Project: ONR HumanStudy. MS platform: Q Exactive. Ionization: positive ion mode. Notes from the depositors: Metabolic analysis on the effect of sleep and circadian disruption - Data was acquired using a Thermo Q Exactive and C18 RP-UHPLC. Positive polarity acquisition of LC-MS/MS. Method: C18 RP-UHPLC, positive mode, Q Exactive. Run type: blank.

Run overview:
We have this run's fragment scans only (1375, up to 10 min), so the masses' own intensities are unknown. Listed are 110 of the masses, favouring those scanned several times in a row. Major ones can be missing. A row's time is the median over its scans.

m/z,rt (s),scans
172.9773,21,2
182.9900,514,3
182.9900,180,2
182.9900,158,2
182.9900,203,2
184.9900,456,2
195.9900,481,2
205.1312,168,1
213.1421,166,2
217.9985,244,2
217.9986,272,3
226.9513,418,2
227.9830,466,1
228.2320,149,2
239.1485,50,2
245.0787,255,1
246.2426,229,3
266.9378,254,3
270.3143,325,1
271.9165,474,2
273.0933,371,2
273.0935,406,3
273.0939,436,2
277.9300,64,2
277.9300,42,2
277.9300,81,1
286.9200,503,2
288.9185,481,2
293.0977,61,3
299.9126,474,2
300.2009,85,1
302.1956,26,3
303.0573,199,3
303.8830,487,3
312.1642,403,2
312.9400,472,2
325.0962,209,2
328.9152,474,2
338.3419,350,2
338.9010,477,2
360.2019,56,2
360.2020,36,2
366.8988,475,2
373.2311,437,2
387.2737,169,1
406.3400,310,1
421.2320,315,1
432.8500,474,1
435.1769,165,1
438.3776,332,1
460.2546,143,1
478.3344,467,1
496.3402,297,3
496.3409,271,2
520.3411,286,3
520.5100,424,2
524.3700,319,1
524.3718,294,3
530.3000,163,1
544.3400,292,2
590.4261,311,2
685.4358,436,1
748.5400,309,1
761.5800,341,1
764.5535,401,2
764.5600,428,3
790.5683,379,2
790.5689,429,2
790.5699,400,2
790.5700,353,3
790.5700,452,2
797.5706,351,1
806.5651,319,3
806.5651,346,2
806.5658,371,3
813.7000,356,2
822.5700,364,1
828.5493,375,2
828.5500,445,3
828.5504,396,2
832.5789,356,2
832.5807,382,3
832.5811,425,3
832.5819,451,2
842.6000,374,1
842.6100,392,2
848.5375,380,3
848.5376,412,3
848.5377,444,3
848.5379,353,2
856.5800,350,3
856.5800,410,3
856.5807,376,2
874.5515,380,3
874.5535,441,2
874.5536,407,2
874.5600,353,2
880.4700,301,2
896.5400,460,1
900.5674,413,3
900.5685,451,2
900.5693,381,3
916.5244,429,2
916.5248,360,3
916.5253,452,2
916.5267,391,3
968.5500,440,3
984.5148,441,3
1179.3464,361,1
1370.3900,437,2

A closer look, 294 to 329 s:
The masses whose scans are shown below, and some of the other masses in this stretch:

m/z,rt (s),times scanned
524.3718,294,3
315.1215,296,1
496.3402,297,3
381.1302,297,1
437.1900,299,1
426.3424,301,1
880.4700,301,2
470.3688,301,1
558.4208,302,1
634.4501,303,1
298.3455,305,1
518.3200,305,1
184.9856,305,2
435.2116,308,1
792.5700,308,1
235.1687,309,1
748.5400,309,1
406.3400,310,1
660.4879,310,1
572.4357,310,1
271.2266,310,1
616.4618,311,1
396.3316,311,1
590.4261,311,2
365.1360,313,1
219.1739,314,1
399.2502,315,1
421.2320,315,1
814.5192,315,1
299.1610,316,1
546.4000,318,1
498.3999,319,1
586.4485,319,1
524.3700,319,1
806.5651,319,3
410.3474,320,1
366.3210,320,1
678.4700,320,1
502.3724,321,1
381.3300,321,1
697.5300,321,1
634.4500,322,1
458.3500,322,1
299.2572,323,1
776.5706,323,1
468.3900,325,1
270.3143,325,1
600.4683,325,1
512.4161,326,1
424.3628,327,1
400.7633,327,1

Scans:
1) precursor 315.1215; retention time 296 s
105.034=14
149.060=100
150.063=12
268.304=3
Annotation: Likely Diethylene glycol dibenzoate, O=C(OCCOCCOC(=O)c1ccccc1)c1ccccc1 (C18H18O5, [M+H]+). Confidence 0.84.
Assigned peaks:
105.034 = C7H5O+ benzoyl
149.060 = C9H9O2+ (piece *CCOC(=O)c1ccccc1)
Candidates for C18H18O5 [M+H]+, with the chance of each:
Diethylene glycol dibenzoate, O=C(OCCOCCOC(=O)c1ccccc1)c1ccccc1 0.84
none of these 0.16

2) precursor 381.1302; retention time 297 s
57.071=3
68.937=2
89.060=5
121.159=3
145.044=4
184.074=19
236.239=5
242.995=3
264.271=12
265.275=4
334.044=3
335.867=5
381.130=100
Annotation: Not annotated.

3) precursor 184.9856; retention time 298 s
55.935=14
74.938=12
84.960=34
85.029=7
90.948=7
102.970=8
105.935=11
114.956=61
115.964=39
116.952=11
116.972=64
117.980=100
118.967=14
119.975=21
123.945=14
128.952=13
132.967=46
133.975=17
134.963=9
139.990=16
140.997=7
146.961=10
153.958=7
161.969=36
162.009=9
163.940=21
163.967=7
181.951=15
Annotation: Reads as inorganic or metal-containing ion. This scan alone may not settle the call. Confidence 0.78.

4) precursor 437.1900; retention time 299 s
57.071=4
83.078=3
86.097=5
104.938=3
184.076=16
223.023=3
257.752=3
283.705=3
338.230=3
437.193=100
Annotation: Unknown.

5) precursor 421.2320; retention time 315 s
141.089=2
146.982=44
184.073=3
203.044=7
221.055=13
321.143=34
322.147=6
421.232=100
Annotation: Composition C18H39NaO7P+; not identified further. Confidence 1.00. Likely class: Organic phosphoric acids and derivatives.
Assigned peaks:
141.089 = C6H14NaO2+
146.982 = C2H5NaO4P+
203.044 = C6H13NaO4P+
221.055 = C6H15NaO5P+
321.143 = C12H27NaO6P+
421.232 = C18H39NaO7P+ precursor

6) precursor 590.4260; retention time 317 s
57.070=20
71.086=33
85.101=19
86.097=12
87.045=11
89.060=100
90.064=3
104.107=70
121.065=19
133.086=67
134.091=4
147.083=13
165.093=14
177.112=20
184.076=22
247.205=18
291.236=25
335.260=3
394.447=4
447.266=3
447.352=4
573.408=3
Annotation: Composition C31H60NO9+; not identified further. Confidence 1.00. Likely class: Phenol ethers.
Assigned peaks:
57.070 = C4H9+
71.086 = C5H11+
85.101 = C6H13+
87.045 = C4H7O2+
121.065 = C8H9O+
184.076 = C12H10NO+
247.205 = C17H27O+

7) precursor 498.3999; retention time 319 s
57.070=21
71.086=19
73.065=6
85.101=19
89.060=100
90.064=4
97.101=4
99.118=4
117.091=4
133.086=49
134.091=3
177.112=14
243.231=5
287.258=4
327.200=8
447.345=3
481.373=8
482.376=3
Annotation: Likely formula C25H52O8 ([M+NH4]+, ion C25H56NO8+). Confidence 0.98. Likely class: Organooxygen compounds.
Assigned peaks:
57.070 = C4H9+
71.086 = C5H11+
73.065 = C4H9O+
85.101 = C6H13+
89.060 = C4H9O2+
117.091 = C6H13O2+
133.086 = C6H13O3+
177.112 = C8H17O4+
243.231 = C15H31O2+
327.200 = C14H31O8+
481.373 = C25H53O8+ loss of NH3
Candidates for C25H52O8 [M+NH4]+, with the chance of each:
CCCCCCCCCCCOCCOCCOCCOCCOCCOCCOCCO 0.47
none of these 0.53

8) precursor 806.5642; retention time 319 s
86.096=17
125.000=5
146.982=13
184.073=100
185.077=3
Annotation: [M+H]+ of PC 38:6, C46H80NO8P. Confidence 0.97.
Assigned peaks:
86.096 = C5H12N+
125.000 = C2H6O4P+
184.073 = C5H15NO4P+

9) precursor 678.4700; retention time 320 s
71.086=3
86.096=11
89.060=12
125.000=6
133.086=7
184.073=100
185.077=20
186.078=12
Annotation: A weak lead: PC 27:1;O, C35H68NO9P, [M+H]+. Confidence 0.68.
Assigned peaks:
86.096 = C5H12N+
125.000 = C2H6O4P+
184.073 = C5H15NO4P+

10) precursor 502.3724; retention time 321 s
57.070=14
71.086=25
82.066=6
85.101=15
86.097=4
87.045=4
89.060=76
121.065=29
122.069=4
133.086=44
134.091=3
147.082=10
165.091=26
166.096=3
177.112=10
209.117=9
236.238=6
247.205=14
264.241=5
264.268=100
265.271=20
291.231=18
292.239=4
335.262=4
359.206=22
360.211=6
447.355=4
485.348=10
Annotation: Composition C27H52NO7+; not identified further. Confidence 0.99.
Assigned peaks:
57.070 = C4H9+
71.086 = C5H11+
85.101 = C6H13+
87.045 = C4H7O2+
121.065 = C8H9O+
165.091 = C10H13O2+
209.117 = C12H17O3+
236.238 = C16H30N+
247.205 = C17H27O+
264.268 = C18H34N+
359.206 = C18H31O7+
485.348 = C27H49O7+ loss of NH3

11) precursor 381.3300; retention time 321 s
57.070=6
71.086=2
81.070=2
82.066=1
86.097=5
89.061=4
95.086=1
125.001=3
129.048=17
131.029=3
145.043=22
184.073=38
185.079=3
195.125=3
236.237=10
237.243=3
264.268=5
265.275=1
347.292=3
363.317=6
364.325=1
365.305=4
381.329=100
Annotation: Mass differences fit H2O to 363.317.

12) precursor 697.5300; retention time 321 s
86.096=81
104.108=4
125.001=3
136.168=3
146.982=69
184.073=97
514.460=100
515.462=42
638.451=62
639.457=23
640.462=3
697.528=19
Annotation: Composition C37H75N2NaO6P+; not identified further. Confidence 0.99. Likely class: Sphingolipids.
Assigned peaks:
86.096 = C5H12N+
638.451 = C34H66NNaO6P+ loss of C3H9N
697.528 = C37H75N2NaO6P+ precursor

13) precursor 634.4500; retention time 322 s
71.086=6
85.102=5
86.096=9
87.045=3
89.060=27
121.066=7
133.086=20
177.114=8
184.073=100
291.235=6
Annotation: No annotation.

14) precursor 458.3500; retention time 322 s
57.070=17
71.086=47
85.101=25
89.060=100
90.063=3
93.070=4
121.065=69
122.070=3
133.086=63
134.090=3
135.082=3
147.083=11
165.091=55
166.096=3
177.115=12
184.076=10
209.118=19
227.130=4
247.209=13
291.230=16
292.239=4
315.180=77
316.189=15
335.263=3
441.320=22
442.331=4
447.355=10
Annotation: Likely formula C25H44O6 ([M+NH4]+, ion C25H48NO6+). Confidence 0.97. Likely class: Benzene and substituted derivatives.
Assigned peaks:
57.070 = C4H9+
71.086 = C5H11+
85.101 = C6H13+
93.070 = C7H9+
121.065 = C8H9O+
165.091 = C10H13O2+
184.076 = C12H10NO+
209.118 = C12H17O3+
315.180 = C16H27O6+
441.320 = C25H45O6+ loss of NH3
Candidates for C25H44O6 [M+NH4]+, with the chance of each:
CCCCCCC(C)(C)c1ccc(OCCOCCOCCOCCOCCO)cc1 0.28
CCCCCCCCCc1ccc(OCCOCCOCCOCCOCCO)cc1 0.14
none of these 0.58

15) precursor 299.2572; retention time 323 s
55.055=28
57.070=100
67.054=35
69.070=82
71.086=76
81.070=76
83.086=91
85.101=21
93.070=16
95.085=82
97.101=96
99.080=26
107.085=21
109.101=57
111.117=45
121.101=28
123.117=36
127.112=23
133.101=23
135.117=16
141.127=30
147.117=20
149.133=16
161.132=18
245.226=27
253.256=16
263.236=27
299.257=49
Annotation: Composition C18H35O3+; not identified further. Confidence 1.00.
Assigned peaks:
55.055 = C4H7+
57.070 = C4H9+
67.054 = C5H7+
69.070 = C5H9+
71.086 = C5H11+
81.070 = C6H9+
83.086 = C6H11+
85.101 = C6H13+
93.070 = C7H9+
95.085 = C7H11+
97.101 = C7H13+
99.080 = C6H11O+
107.085 = C8H11+
109.101 = C8H13+
111.117 = C8H15+
121.101 = C9H13+
123.117 = C9H15+
127.112 = C8H15O+
133.101 = C10H13+
135.117 = C10H15+
141.127 = C9H17O+
147.117 = C11H15+
149.133 = C11H17+
161.132 = C12H17+
245.226 = C18H29+ loss of 3 H2O
263.236 = C18H31O+ loss of 2 H2O
299.257 = C18H35O3+ precursor

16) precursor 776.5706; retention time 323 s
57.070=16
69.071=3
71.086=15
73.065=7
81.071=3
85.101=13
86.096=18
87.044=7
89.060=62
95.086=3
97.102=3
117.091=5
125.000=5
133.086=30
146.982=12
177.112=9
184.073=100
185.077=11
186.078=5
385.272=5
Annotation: No confident match or formula.

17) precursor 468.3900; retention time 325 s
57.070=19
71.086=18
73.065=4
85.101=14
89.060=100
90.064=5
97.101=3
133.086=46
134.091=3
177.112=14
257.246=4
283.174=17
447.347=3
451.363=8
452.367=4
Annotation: [M+NH4]+ of C24H50O7; a weak lead is Hexaethylene glycol monododecyl ether, CCCCCCCCCCCCOCCOCCOCCOCCOCCOCCO or something close to it. Confidence 0.57. Likely class: Organooxygen compounds.
Assigned peaks:
57.070 = C4H9+
71.086 = C5H11+
73.065 = C4H9O+
85.101 = C6H13+
257.246 = C16H33O2+
283.174 = C12H27O7+
451.363 = C24H51O7+ loss of NH3

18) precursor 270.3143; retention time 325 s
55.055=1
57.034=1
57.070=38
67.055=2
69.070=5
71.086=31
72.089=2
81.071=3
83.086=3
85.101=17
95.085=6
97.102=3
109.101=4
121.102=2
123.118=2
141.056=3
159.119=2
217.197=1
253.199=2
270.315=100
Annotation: Composition C18H40N+; not identified further. Confidence 1.00. Likely class: Organonitrogen compounds.
Assigned peaks:
57.070 = C4H9+
69.070 = C5H9+
71.086 = C5H11+
83.086 = C6H11+
85.101 = C6H13+
97.102 = C7H13+
270.315 = C18H40N+ precursor

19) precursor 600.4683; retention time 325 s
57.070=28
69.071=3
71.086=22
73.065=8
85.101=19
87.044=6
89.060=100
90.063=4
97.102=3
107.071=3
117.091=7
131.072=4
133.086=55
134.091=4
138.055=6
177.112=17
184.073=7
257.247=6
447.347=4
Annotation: [M+NH4]+ of Polidocanol (C30H62O10); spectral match. CCCCCCCCCCCCOCCOCCOCCOCCOCCOCCOCCOCCOCCO Branching and double-bond position are not determined by this spectrum. Compound class: Organooxygen compounds.
Assigned peaks:
57.070 = C4H9+
71.086 = C5H11+
73.065 = C4H9O+
85.101 = C6H13+
89.060 = C4H9O2+
117.091 = C6H13O2+
133.086 = C6H13O3+
177.112 = C8H17O4+
257.247 = C16H33O2+

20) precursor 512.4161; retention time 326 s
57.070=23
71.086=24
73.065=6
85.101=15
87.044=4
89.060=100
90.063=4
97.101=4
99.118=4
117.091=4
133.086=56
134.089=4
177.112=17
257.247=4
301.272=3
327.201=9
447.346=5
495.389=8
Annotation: [M+NH4]+ of C26H54O8; a weak lead is Dodecylheptaglycol, CCCCCCCCCCCCOCCOCCOCCOCCOCCOCCOCCO or something close to it. Confidence 0.54. Likely class: Organooxygen compounds.
Assigned peaks:
57.070 = C4H9+
71.086 = C5H11+
73.065 = C4H9O+
85.101 = C6H13+
87.044 = C4H7O2+
89.060 = C4H9O2+
117.091 = C6H13O2+
133.086 = C6H13O3+
177.112 = C8H17O4+
257.247 = C16H33O2+
327.201 = C14H31O8+
495.389 = C26H55O8+ loss of NH3

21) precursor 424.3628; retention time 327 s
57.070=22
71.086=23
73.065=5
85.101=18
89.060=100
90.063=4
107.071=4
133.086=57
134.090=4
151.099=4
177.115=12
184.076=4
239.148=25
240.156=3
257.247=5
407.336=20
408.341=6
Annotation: [M+NH4]+ of C22H46O6; a weak lead is Laureth-5, CCCCCCCCCCCCOCCOCCOCCOCCOCCO or something close to it. Confidence 0.69. Likely class: Organooxygen compounds.
Assigned peaks:
57.070 = C4H9+
71.086 = C5H11+
73.065 = C4H9O+
85.101 = C6H13+
239.148 = C10H23O6+
407.336 = C22H47O6+ loss of NH3

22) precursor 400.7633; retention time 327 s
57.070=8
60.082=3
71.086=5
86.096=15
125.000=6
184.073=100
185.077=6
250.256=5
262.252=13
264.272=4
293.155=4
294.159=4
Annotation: No confident match or formula.

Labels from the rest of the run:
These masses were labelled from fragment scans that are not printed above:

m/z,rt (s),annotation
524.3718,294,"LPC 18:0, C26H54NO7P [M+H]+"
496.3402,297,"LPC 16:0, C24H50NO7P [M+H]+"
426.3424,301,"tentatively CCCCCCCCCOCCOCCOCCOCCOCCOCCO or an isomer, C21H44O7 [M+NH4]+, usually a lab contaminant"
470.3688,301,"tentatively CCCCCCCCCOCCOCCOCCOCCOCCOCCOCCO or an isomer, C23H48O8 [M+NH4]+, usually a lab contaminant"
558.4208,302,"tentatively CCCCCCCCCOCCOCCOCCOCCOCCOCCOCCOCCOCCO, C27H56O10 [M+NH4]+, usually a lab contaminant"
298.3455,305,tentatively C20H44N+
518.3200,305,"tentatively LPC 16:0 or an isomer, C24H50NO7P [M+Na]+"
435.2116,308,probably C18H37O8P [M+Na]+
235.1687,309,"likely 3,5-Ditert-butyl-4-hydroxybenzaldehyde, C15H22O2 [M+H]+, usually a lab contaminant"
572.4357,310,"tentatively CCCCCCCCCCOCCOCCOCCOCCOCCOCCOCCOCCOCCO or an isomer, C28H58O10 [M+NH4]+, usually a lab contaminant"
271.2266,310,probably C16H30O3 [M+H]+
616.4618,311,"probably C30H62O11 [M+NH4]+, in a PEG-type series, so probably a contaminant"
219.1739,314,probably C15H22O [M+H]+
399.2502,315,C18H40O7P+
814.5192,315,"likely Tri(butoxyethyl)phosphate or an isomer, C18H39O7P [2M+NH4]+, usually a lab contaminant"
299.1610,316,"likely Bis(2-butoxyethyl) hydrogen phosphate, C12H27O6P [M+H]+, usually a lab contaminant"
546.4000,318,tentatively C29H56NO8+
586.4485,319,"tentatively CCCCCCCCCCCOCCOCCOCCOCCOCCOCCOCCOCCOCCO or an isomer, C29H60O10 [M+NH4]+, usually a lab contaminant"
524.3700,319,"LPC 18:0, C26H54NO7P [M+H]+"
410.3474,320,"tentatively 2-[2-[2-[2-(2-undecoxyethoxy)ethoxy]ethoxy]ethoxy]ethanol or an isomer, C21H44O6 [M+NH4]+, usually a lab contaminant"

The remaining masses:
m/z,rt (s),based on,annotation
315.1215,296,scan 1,"likely Diethylene glycol dibenzoate, C18H18O5 [M+H]+, usually a lab contaminant"
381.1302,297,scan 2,unlabelled
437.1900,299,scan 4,unlabelled
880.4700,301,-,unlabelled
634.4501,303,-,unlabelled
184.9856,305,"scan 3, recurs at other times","probably an inorganic or metal-containing ion (perhaps background, or a peak's tail)"
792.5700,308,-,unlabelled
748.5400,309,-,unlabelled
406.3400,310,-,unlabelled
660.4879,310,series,"probably an ethoxylated polymer, one of a series with steps of C2H4O"
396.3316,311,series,"probably an ethoxylated polymer, one of a series with steps of C2H4O"
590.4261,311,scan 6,C31H60NO9+
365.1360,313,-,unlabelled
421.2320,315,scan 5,C18H39NaO7P+
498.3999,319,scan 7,"probably C25H52O8 [M+NH4]+, in a PEG-type series, so probably a contaminant"
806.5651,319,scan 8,"PC 38:6, C46H80NO8P [M+H]+"
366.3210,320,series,"probably an ethoxylated polymer, one of a series with steps of C2H4O"
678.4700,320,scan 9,"tentatively PC 27:1;O, C35H68NO9P [M+H]+"
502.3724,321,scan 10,C27H52NO7+
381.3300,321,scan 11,unlabelled
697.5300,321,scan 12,C37H75N2NaO6P+
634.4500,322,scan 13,unlabelled
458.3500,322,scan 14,probably C25H44O6 [M+NH4]+
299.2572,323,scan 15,C18H35O3+
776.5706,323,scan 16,unlabelled
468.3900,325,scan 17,"tentatively Hexaethylene glycol monododecyl ether or an isomer, C24H50O7 [M+NH4]+, usually a lab contaminant"
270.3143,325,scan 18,C18H40N+
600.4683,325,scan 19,"putatively Polidocanol or an isomer, C30H62O10 [M+NH4]+, usually a lab contaminant"
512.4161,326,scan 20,"tentatively Dodecylheptaglycol or an isomer, C26H54O8 [M+NH4]+, usually a lab contaminant"
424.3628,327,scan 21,"tentatively Laureth-5 or an isomer, C22H46O6 [M+NH4]+, usually a lab contaminant"
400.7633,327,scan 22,unlabelled